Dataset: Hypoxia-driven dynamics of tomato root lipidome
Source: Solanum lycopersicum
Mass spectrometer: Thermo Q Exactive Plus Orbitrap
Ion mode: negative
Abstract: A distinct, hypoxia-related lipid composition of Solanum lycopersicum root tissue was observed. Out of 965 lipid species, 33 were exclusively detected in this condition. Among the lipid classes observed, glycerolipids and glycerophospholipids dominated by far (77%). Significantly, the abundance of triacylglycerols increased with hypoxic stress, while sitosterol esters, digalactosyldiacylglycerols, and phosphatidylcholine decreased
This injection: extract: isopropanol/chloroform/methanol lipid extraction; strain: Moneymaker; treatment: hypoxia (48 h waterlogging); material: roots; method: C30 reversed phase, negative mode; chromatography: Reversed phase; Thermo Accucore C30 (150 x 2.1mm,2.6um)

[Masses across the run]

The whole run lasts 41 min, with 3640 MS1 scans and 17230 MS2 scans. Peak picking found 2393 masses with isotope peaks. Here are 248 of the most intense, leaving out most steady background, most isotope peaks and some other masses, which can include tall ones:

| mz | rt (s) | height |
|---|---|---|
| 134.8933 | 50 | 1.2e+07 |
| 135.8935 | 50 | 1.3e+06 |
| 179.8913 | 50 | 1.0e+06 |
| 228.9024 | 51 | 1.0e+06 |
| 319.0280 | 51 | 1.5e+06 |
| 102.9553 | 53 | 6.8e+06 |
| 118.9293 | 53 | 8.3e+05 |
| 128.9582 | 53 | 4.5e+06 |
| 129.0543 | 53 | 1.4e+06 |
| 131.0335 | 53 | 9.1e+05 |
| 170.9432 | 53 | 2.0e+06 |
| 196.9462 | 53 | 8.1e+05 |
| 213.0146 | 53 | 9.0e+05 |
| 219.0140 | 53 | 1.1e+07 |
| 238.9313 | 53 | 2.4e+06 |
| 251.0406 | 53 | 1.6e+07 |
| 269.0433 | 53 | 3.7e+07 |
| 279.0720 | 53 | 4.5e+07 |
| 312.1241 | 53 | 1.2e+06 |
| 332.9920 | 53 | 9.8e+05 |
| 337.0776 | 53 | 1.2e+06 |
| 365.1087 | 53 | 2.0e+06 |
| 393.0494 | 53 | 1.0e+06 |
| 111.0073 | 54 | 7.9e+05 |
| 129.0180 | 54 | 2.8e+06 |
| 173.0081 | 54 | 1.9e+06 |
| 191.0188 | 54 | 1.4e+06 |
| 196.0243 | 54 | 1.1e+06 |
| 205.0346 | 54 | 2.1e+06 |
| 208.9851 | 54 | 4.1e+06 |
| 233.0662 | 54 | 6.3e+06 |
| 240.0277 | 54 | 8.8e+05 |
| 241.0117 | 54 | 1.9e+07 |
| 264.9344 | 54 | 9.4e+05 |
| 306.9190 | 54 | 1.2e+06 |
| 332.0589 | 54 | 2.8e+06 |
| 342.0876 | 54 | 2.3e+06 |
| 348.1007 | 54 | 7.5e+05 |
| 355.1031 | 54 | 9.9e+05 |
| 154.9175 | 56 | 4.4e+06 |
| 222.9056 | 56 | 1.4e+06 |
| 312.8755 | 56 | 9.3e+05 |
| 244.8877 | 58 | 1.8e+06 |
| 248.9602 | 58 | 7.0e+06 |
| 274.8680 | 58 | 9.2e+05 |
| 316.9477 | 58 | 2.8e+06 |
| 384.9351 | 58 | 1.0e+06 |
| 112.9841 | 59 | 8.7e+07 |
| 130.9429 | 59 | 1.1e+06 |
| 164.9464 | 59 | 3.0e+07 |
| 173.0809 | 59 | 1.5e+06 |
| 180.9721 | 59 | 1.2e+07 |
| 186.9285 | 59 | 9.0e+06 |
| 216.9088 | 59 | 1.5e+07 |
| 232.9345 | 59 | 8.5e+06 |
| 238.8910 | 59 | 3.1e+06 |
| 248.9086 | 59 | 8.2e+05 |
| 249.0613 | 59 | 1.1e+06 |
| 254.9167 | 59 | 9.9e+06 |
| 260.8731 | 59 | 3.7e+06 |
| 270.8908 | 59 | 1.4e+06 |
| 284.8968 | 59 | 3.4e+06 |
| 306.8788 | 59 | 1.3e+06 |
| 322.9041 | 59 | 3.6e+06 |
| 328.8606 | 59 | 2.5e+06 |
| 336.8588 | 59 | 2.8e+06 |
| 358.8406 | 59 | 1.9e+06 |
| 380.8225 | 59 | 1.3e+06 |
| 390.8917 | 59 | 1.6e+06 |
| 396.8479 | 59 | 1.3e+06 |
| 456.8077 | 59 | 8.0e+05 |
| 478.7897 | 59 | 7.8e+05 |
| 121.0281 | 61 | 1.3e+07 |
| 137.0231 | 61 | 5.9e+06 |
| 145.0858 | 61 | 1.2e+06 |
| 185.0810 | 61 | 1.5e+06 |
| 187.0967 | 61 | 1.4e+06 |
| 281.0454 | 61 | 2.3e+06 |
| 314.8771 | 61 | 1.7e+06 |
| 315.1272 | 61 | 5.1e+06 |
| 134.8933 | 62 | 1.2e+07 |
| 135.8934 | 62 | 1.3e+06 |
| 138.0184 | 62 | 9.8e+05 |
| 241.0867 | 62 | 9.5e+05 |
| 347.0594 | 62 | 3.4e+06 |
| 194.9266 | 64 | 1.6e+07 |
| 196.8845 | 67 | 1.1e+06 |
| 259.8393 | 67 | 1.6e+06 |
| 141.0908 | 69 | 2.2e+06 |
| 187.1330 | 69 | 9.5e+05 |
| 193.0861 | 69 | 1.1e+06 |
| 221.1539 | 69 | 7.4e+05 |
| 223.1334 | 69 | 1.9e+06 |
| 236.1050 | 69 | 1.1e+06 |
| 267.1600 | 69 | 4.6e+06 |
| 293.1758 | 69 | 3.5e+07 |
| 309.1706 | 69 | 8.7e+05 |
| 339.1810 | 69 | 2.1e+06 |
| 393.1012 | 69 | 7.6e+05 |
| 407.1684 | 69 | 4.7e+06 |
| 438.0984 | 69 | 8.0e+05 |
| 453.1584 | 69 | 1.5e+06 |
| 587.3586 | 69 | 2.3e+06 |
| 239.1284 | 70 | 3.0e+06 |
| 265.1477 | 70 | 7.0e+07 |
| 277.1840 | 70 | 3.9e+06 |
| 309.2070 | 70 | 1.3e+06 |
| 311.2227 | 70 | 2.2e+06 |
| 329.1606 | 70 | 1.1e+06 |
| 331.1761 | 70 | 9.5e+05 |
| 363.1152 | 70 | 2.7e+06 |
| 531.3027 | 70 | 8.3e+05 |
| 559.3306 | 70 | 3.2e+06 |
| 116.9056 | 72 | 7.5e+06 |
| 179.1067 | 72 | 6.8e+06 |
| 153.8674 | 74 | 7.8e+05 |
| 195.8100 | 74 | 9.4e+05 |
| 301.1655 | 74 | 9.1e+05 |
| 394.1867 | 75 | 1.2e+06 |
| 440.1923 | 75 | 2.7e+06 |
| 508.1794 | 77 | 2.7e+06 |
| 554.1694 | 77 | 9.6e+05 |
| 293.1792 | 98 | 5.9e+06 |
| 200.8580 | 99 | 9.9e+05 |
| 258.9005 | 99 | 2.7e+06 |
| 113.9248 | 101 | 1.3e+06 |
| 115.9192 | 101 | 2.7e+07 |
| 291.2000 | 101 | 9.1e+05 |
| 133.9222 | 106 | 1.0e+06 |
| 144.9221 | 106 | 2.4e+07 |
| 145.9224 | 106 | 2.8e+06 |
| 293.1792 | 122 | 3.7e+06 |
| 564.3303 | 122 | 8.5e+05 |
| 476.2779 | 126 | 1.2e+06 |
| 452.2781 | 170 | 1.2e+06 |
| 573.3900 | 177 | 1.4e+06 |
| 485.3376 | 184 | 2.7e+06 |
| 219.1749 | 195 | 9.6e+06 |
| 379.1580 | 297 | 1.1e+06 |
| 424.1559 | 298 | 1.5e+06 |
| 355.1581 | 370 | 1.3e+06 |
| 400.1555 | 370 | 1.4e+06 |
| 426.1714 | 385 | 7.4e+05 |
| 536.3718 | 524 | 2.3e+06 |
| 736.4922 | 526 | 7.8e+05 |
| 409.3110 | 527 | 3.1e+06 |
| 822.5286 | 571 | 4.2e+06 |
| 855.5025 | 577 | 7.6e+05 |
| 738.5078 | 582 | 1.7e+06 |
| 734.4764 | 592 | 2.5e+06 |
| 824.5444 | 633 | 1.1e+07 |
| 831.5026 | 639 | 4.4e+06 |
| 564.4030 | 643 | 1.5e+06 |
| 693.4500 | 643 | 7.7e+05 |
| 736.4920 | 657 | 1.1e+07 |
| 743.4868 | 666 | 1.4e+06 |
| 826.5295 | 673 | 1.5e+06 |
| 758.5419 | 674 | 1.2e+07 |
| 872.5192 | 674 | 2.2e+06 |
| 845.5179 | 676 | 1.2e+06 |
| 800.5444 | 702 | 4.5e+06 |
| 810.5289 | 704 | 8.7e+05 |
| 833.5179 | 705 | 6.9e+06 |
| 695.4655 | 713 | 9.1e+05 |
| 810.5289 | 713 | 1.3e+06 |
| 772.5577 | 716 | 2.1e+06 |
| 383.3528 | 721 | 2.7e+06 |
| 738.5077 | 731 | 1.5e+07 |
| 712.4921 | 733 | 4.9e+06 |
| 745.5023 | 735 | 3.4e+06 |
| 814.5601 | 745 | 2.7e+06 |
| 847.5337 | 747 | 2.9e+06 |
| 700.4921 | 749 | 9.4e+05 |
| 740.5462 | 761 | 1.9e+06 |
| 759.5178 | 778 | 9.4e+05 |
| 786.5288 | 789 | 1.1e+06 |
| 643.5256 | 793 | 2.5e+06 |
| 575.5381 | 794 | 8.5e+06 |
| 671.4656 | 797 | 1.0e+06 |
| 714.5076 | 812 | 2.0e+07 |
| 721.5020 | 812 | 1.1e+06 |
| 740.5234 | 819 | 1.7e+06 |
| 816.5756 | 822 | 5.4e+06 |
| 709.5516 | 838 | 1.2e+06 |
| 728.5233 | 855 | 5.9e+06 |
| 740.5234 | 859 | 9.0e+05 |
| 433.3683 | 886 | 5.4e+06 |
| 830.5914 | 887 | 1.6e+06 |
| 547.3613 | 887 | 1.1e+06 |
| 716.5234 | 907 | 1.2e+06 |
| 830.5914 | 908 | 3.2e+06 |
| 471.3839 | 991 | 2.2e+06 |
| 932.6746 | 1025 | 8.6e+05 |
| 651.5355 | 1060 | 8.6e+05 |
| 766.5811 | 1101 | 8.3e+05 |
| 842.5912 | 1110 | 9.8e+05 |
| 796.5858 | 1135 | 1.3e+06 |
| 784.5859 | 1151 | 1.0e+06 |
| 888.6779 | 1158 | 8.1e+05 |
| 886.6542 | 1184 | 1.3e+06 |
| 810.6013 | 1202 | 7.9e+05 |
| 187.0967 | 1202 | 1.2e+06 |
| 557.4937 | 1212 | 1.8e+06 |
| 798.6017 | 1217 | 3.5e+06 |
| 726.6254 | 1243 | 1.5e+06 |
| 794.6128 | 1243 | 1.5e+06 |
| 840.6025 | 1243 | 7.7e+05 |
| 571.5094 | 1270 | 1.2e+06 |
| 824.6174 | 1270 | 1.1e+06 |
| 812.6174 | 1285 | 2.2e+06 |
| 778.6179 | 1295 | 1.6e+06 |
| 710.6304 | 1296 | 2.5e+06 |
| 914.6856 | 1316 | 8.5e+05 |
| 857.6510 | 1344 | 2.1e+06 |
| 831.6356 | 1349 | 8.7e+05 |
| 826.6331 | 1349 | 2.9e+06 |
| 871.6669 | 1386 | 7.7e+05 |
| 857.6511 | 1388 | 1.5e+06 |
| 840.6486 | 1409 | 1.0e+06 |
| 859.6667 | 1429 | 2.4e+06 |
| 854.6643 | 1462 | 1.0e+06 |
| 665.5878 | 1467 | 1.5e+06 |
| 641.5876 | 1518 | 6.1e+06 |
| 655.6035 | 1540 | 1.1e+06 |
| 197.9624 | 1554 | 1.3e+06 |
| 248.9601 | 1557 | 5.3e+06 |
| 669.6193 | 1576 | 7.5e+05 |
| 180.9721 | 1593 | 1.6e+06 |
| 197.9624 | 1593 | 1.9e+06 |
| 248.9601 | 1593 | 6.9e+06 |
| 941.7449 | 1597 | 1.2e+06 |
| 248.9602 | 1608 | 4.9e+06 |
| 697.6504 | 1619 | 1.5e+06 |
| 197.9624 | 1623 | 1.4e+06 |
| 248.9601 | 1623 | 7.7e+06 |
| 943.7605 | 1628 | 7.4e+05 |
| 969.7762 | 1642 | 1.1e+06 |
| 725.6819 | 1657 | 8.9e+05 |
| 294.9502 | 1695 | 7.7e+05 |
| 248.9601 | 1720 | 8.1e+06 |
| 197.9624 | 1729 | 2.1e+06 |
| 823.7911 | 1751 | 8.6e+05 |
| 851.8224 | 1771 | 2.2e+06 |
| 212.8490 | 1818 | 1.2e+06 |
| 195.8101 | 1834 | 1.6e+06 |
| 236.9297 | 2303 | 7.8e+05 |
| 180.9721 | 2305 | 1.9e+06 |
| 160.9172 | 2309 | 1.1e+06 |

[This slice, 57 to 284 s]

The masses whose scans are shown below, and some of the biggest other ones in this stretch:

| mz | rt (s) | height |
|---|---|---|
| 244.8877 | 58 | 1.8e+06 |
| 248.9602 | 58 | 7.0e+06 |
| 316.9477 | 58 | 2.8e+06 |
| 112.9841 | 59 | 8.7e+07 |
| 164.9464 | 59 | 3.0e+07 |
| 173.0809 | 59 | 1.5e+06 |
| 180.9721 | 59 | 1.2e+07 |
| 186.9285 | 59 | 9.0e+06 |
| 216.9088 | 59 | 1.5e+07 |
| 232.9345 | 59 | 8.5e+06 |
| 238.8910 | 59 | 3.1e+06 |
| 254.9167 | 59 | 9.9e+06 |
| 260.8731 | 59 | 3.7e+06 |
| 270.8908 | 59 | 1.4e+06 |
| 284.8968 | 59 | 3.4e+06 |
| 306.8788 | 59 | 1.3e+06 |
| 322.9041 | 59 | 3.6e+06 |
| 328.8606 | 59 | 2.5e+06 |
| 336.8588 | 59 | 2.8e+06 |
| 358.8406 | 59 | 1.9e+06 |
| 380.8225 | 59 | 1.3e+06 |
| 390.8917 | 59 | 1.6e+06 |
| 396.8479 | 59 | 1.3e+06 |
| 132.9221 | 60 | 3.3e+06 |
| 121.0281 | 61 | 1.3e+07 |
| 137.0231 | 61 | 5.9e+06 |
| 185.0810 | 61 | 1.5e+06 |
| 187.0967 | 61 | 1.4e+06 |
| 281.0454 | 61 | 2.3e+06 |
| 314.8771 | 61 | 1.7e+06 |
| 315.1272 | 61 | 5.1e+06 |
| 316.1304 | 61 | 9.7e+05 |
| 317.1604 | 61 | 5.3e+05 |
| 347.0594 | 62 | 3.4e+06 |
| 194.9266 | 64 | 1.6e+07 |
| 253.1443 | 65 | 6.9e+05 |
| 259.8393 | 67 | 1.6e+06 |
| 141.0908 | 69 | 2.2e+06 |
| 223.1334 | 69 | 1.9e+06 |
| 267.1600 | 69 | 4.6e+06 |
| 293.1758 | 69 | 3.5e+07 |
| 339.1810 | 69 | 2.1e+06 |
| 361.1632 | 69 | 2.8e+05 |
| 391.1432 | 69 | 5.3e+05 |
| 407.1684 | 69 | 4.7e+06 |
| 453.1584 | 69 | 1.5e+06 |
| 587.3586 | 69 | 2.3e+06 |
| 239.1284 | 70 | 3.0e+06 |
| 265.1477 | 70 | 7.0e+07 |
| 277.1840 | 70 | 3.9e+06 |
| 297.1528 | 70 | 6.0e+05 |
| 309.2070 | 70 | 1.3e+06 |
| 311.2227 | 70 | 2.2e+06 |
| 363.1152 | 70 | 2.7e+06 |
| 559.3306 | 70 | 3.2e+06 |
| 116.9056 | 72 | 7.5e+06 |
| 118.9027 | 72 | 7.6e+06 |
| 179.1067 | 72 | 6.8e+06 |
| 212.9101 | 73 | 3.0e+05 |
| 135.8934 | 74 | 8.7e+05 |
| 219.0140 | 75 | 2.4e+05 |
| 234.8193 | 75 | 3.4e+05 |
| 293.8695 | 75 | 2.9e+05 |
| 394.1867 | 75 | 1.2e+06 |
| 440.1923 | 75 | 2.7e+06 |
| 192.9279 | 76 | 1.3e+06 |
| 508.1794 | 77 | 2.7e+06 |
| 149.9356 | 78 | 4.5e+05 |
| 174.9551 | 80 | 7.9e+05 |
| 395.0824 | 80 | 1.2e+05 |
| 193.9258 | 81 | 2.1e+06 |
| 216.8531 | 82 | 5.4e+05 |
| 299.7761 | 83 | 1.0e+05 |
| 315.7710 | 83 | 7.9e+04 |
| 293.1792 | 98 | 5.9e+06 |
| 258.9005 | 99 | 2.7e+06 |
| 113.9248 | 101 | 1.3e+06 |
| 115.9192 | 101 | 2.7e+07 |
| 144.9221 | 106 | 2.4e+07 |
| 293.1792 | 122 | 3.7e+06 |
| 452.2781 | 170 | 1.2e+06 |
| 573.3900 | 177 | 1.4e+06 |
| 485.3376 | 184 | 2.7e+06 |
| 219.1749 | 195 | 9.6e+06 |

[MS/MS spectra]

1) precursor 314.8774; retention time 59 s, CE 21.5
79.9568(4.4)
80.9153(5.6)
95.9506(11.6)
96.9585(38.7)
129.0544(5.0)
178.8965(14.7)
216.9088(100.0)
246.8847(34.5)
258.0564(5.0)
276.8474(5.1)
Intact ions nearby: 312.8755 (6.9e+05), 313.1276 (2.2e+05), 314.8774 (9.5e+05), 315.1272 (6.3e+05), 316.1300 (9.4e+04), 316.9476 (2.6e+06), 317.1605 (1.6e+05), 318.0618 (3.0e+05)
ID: Likely inorganic or metal-containing ion.

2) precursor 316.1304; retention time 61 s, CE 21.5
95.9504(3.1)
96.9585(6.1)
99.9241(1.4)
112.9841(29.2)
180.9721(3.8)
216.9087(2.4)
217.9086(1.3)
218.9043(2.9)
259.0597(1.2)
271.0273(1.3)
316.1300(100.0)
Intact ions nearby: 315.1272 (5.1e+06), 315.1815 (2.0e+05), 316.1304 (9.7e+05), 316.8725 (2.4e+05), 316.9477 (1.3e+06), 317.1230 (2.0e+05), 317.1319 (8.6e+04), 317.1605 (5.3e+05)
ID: Ion formula probably C15H23O5S-. The selected precursor is its M+1 isotope peak.

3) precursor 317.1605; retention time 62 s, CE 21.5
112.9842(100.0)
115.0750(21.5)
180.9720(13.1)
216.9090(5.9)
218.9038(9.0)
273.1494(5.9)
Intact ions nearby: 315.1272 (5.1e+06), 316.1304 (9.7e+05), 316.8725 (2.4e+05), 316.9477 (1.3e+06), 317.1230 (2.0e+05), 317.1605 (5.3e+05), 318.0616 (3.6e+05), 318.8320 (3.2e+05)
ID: Ion formula probably C15H25O7-. Another ion of the same compound would help confirm this. Some main peaks are unassigned, so the spectrum may be mixed. The spectrum may be mixed.

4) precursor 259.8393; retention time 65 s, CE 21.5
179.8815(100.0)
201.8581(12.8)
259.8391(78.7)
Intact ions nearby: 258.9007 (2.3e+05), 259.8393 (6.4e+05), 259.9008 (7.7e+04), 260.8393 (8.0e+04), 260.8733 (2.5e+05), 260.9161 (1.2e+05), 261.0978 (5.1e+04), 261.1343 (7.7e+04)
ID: Likely inorganic or metal-containing ion.

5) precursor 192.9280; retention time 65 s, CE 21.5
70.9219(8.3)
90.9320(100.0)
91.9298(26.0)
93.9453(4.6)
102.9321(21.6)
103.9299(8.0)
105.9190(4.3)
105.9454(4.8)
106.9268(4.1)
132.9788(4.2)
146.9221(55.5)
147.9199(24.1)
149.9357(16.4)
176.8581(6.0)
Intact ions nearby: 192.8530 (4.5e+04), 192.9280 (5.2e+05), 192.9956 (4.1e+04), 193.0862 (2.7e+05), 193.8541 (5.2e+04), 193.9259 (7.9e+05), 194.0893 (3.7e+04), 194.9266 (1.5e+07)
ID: Likely inorganic or metal-containing ion.

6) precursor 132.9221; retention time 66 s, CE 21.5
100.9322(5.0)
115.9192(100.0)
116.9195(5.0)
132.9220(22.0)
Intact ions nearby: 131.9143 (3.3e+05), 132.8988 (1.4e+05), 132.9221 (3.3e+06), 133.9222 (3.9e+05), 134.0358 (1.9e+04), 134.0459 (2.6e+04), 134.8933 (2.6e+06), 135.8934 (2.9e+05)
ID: Likely inorganic or metal-containing ion. This scan alone may not settle the call.

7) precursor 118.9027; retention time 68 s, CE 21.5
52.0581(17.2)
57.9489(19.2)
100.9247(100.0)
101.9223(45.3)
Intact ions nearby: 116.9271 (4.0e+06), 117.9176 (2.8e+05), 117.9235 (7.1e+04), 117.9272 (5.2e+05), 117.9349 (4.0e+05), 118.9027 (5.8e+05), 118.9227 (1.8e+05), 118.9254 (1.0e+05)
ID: Likely inorganic or metal-containing ion.

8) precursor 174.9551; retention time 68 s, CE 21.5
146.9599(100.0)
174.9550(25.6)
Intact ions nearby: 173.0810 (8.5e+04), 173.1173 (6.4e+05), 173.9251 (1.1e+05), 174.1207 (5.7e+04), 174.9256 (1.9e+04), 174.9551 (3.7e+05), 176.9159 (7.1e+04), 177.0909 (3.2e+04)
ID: Likely inorganic or metal-containing ion.

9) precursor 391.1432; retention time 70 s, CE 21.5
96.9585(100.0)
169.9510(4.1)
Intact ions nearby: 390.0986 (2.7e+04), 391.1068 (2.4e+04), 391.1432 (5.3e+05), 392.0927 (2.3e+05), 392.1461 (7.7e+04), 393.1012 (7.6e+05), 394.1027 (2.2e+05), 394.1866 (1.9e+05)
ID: Ion formula probably C17H27O8S-. Another ion of the same compound would help confirm this. Some main peaks are unassigned, so the spectrum may be mixed.

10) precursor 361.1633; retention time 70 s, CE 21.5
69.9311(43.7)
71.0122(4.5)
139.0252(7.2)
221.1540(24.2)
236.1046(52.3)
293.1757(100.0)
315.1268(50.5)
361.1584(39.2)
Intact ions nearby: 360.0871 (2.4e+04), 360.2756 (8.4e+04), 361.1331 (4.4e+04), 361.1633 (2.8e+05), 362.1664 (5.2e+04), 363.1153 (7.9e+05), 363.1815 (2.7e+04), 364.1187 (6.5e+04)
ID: Ion C18H26NaO6-, likely [M-H+HCOONa]- of C17H26O4; structure open. Another ion of the same compound would help confirm this.
Assigned peaks: 293.1757 C17H25O4- loss of CHNaO2 | 236.1046 C13H16O4-• | 221.1540 C14H21O2- | 139.0252 C3H7O6- | 71.0122 CH4NaO2-

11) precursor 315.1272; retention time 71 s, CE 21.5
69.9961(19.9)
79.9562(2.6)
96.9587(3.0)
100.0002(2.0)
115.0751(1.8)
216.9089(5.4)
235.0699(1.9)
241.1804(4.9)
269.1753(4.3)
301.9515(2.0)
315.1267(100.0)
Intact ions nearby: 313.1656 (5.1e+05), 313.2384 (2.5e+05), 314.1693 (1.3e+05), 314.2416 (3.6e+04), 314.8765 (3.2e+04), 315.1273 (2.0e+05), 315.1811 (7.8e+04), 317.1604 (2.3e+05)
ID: Ion formula probably C15H23O5S-. This scan alone may not settle the call.

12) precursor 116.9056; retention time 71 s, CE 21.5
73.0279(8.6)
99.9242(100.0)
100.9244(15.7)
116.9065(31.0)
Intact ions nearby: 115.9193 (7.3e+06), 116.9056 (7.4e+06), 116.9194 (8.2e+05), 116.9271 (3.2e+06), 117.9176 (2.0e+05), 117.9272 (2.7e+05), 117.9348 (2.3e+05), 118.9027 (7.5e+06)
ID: Likely inorganic or metal-containing ion. This scan alone may not settle the call.

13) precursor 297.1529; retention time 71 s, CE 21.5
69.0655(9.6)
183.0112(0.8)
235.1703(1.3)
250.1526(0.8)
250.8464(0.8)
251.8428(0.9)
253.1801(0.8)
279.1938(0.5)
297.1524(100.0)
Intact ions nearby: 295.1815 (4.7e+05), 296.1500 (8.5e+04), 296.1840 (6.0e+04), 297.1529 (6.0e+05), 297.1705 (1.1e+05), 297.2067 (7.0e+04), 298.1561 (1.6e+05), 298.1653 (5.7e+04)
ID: Ion formula C16H25O3S-; adduct and structure open. This scan alone may not settle the call.

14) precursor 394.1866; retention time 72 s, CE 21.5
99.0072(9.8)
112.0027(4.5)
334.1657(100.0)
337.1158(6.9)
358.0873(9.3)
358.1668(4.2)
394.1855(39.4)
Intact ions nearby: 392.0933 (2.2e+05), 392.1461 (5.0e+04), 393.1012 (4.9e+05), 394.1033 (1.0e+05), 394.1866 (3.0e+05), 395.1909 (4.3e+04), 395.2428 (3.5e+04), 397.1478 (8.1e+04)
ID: Ion formula probably C20H28NO7-.
Assigned peaks: 394.1855 precursor | 334.1657 C18H24NO5- loss of C2H4O2

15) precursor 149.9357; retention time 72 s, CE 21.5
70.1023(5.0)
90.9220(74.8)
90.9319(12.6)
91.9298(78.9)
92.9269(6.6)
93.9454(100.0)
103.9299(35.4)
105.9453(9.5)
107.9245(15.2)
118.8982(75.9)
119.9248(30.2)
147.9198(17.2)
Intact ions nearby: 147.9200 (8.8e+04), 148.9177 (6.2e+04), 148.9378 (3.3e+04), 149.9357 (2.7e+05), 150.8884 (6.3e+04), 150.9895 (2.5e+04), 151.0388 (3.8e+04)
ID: Likely inorganic or metal-containing ion.

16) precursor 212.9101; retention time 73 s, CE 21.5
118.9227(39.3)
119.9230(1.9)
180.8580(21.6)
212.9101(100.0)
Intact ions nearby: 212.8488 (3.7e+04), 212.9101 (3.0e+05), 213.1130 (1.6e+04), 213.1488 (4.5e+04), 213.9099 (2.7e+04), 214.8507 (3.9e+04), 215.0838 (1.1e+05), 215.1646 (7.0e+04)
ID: Likely inorganic or metal-containing ion.

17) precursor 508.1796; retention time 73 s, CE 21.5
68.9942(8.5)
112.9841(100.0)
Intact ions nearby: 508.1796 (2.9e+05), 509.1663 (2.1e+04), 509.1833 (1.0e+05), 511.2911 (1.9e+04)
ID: Comes out with scan 14, and together they fit one molecule, C20H29NO7, as [M-H]- there and [M+CF3COO]- here. Going by this scan only: Ion formula probably C22H31NNaO11-. Another ion of the same compound would help confirm this. Some main peaks are unassigned, so the spectrum may be mixed.

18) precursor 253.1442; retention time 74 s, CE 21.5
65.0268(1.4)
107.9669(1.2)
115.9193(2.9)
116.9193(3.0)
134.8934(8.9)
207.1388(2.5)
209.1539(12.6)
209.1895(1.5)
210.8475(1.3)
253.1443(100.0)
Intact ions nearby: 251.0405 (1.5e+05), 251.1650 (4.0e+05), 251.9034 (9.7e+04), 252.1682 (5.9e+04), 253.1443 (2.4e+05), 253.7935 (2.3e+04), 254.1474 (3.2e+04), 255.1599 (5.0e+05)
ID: Ion formula C14H21O4-; adduct and structure open. This scan alone may not settle the call.

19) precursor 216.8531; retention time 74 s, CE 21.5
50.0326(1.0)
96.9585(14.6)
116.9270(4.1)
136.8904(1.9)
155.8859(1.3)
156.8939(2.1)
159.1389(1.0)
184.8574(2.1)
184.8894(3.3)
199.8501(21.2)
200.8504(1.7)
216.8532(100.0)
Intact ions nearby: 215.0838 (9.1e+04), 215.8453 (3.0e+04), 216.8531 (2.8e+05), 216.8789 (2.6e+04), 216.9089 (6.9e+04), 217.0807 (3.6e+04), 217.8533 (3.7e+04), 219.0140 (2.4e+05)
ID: Likely inorganic or metal-containing ion.

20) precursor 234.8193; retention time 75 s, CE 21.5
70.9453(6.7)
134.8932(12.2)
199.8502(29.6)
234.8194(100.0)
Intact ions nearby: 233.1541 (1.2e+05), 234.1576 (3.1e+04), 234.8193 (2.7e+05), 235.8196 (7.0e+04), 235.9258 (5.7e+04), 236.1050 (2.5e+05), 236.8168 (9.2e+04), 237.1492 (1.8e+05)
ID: Likely inorganic or metal-containing ion.

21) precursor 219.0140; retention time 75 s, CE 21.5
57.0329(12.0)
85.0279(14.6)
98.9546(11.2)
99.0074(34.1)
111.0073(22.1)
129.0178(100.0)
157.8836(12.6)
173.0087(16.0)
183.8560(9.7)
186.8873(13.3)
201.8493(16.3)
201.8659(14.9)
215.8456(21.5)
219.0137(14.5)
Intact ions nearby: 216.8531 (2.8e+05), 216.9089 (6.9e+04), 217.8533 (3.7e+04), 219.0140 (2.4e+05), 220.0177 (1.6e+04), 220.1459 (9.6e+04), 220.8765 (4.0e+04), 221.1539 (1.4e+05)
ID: Ion formula probably C7H7O8-.

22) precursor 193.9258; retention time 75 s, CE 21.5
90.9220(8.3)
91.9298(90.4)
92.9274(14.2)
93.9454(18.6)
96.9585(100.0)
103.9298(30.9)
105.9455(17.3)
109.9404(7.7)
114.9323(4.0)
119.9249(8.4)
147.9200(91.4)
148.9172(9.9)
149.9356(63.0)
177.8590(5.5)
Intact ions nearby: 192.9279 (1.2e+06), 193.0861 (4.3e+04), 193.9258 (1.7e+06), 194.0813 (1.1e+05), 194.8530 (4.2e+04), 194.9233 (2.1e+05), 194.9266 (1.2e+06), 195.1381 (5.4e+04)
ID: Likely inorganic or metal-containing ion.

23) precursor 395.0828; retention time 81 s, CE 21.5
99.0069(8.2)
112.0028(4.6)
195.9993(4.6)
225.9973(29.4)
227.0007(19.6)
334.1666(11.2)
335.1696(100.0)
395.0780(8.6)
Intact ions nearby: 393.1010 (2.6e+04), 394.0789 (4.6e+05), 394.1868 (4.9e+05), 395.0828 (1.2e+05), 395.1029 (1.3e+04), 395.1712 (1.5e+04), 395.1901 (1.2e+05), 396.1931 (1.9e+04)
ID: Ion formula C18H12N5O6-; adduct and structure open. The selected precursor is its M+1 isotope peak. The spectrum may be mixed.

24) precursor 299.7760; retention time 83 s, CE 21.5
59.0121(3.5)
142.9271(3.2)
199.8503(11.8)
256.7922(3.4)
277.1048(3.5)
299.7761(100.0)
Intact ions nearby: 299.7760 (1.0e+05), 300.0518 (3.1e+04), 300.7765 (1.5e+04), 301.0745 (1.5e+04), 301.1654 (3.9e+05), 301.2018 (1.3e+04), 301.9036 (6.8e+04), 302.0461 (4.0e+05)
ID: Likely inorganic or metal-containing ion.

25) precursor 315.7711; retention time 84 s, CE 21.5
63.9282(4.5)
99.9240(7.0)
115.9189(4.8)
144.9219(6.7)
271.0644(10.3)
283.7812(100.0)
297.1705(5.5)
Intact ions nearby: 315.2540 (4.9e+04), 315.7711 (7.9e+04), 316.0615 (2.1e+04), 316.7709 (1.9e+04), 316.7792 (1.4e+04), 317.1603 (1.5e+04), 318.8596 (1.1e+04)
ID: Likely inorganic or metal-containing ion.

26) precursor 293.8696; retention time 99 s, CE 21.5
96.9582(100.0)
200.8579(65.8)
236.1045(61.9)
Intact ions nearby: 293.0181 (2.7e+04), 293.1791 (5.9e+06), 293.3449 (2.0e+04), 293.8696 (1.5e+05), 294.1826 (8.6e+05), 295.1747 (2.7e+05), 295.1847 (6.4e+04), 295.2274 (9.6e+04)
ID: Likely inorganic or metal-containing ion. The spectrum may be mixed.

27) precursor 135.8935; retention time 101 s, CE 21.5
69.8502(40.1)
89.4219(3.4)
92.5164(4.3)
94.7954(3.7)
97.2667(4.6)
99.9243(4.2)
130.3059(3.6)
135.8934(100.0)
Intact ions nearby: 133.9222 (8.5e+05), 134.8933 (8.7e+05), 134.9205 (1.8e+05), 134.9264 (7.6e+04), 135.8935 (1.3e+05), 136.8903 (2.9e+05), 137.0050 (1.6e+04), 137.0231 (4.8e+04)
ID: Likely inorganic or metal-containing ion. This scan alone may not settle the call.

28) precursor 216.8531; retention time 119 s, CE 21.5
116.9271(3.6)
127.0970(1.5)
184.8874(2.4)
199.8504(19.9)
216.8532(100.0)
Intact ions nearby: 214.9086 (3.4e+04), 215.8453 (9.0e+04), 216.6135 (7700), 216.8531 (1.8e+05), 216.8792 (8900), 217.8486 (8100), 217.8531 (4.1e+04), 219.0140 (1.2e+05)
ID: Likely inorganic or metal-containing ion. This scan alone may not settle the call.

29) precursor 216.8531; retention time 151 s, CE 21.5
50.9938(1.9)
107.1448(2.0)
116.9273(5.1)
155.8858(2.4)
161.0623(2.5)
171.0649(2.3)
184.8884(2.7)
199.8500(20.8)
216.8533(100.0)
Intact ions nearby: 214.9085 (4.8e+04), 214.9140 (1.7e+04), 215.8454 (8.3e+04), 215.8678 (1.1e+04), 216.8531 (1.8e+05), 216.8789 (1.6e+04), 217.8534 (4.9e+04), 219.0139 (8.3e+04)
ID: Likely inorganic or metal-containing ion.

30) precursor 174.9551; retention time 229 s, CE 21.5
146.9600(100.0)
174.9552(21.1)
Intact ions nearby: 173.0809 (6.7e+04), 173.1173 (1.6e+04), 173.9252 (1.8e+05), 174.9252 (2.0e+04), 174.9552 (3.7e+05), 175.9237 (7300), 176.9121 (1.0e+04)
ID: Likely inorganic or metal-containing ion.

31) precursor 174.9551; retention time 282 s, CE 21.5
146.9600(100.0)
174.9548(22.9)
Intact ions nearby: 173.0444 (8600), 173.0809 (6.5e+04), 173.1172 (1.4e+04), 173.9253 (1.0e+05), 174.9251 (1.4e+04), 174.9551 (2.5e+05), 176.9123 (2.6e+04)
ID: Likely inorganic or metal-containing ion.

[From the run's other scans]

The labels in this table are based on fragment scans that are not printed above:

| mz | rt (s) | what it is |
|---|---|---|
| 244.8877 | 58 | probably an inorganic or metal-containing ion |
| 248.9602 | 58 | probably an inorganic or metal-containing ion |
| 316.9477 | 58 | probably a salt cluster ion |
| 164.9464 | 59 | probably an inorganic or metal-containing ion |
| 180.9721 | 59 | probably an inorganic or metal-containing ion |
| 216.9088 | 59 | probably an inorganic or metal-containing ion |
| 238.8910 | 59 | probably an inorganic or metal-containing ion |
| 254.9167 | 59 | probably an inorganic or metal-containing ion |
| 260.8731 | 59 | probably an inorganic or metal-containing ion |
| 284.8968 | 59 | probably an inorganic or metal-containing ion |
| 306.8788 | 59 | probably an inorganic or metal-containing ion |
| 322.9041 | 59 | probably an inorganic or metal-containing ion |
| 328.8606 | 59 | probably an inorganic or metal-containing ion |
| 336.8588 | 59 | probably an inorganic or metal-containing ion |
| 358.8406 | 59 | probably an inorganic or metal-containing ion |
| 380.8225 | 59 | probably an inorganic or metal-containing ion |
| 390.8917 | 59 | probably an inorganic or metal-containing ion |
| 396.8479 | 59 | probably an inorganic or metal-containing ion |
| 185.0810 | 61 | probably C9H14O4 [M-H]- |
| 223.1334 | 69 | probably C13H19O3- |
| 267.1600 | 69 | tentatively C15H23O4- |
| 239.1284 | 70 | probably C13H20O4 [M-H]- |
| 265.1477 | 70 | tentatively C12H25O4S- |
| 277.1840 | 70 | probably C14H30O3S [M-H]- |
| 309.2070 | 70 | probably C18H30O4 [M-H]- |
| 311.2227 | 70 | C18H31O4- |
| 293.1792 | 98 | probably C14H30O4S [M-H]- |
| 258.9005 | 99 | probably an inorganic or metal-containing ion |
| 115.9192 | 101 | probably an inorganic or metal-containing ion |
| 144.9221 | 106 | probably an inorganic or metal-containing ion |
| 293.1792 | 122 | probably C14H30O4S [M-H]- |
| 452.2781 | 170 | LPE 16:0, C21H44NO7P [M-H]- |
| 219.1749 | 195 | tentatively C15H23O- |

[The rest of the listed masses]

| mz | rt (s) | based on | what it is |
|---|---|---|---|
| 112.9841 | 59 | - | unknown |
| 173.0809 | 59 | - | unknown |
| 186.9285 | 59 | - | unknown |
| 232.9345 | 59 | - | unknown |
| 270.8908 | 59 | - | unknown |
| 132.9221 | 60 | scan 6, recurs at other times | probably an inorganic or metal-containing ion (perhaps background, or a peak's tail) |
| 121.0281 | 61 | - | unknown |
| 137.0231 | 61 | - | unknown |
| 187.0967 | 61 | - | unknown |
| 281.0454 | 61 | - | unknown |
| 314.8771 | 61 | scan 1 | probably an inorganic or metal-containing ion |
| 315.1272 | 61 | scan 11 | tentatively C15H23O5S- |
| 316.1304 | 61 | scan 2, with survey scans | probably an isotope peak of 315.1272 |
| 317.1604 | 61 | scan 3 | tentatively C15H25O7- (the spectrum may be mixed) |
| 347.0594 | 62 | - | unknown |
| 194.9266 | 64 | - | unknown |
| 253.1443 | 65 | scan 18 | probably C14H21O4- |
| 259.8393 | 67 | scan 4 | probably an inorganic or metal-containing ion |
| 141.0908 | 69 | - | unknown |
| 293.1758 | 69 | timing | probably [M-H]- of the molecule that gives 361.1632 (C17H26O4) |
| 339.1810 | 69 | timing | probably [M+HCOO]- of the molecule that gives 361.1632 (C17H26O4) |
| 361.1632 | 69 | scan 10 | probably C17H26O4 [M-H+HCOONa]- |
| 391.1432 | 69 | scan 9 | tentatively C17H27O8S- (the spectrum may be mixed) |
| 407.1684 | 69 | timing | probably [M+CF3COO]- of the molecule that gives 361.1632 (C17H26O4) |
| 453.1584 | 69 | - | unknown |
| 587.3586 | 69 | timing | probably [2M-H]- of the molecule that gives 361.1632 (C17H26O4) |
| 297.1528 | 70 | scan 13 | probably C16H25O3S- |
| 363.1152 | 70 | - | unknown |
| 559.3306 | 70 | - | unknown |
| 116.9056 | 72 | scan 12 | probably an inorganic or metal-containing ion |
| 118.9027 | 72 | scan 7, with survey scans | probably an isotope peak of 116.9056 |
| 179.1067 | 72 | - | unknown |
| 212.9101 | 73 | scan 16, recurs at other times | probably an inorganic or metal-containing ion (perhaps background, or a peak's tail) |
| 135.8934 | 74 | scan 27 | probably an inorganic or metal-containing ion |
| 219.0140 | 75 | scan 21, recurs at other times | tentatively C7H7O8- (perhaps background, or a peak's tail) |
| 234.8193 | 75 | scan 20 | probably an inorganic or metal-containing ion |
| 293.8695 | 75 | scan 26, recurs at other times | probably an inorganic or metal-containing ion (perhaps background, or a peak's tail) |
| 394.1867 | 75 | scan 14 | tentatively C20H28NO7-, which with 440.1923 fits [M-H]- of C20H29NO7 |
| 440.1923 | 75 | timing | probably [M+HCOO]- of the molecule that gives 394.1867 (tentatively C20H29NO7) |
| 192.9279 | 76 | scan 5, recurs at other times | probably an inorganic or metal-containing ion (perhaps background, or a peak's tail) |
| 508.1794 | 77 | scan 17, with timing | tentatively C22H31NNaO11- (the spectrum may be mixed), though it may just be [M+CF3COO]- of the molecule that gives 394.1867 (tentatively C20H29NO7) |
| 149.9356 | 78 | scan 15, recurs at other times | probably an inorganic or metal-containing ion (perhaps background, or a peak's tail) |
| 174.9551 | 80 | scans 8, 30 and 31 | probably an inorganic or metal-containing ion |
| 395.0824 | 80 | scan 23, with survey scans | probably an isotope peak of 394.0789 |
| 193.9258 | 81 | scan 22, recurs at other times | probably an inorganic or metal-containing ion (perhaps background, or a peak's tail) |
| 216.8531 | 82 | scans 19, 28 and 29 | probably an inorganic or metal-containing ion |
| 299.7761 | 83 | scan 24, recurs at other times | probably an inorganic or metal-containing ion (perhaps background, or a peak's tail) |
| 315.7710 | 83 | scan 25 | probably an inorganic or metal-containing ion |
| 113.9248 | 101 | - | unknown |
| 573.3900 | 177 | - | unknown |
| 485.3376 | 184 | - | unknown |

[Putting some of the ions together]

- At 69 s, 5 masses probably come from one molecule, C17H26O4: 361.1632 [M-H+HCOONa]-, 293.1758 [M-H]-, 339.1810 [M+HCOO]-, 407.1684 [M+CF3COO]- and 587.3586 [2M-H]-.
- At 75 s, 2 masses probably come from one molecule, C20H29NO7: 394.1867 [M-H]- and 440.1923 [M+HCOO]-.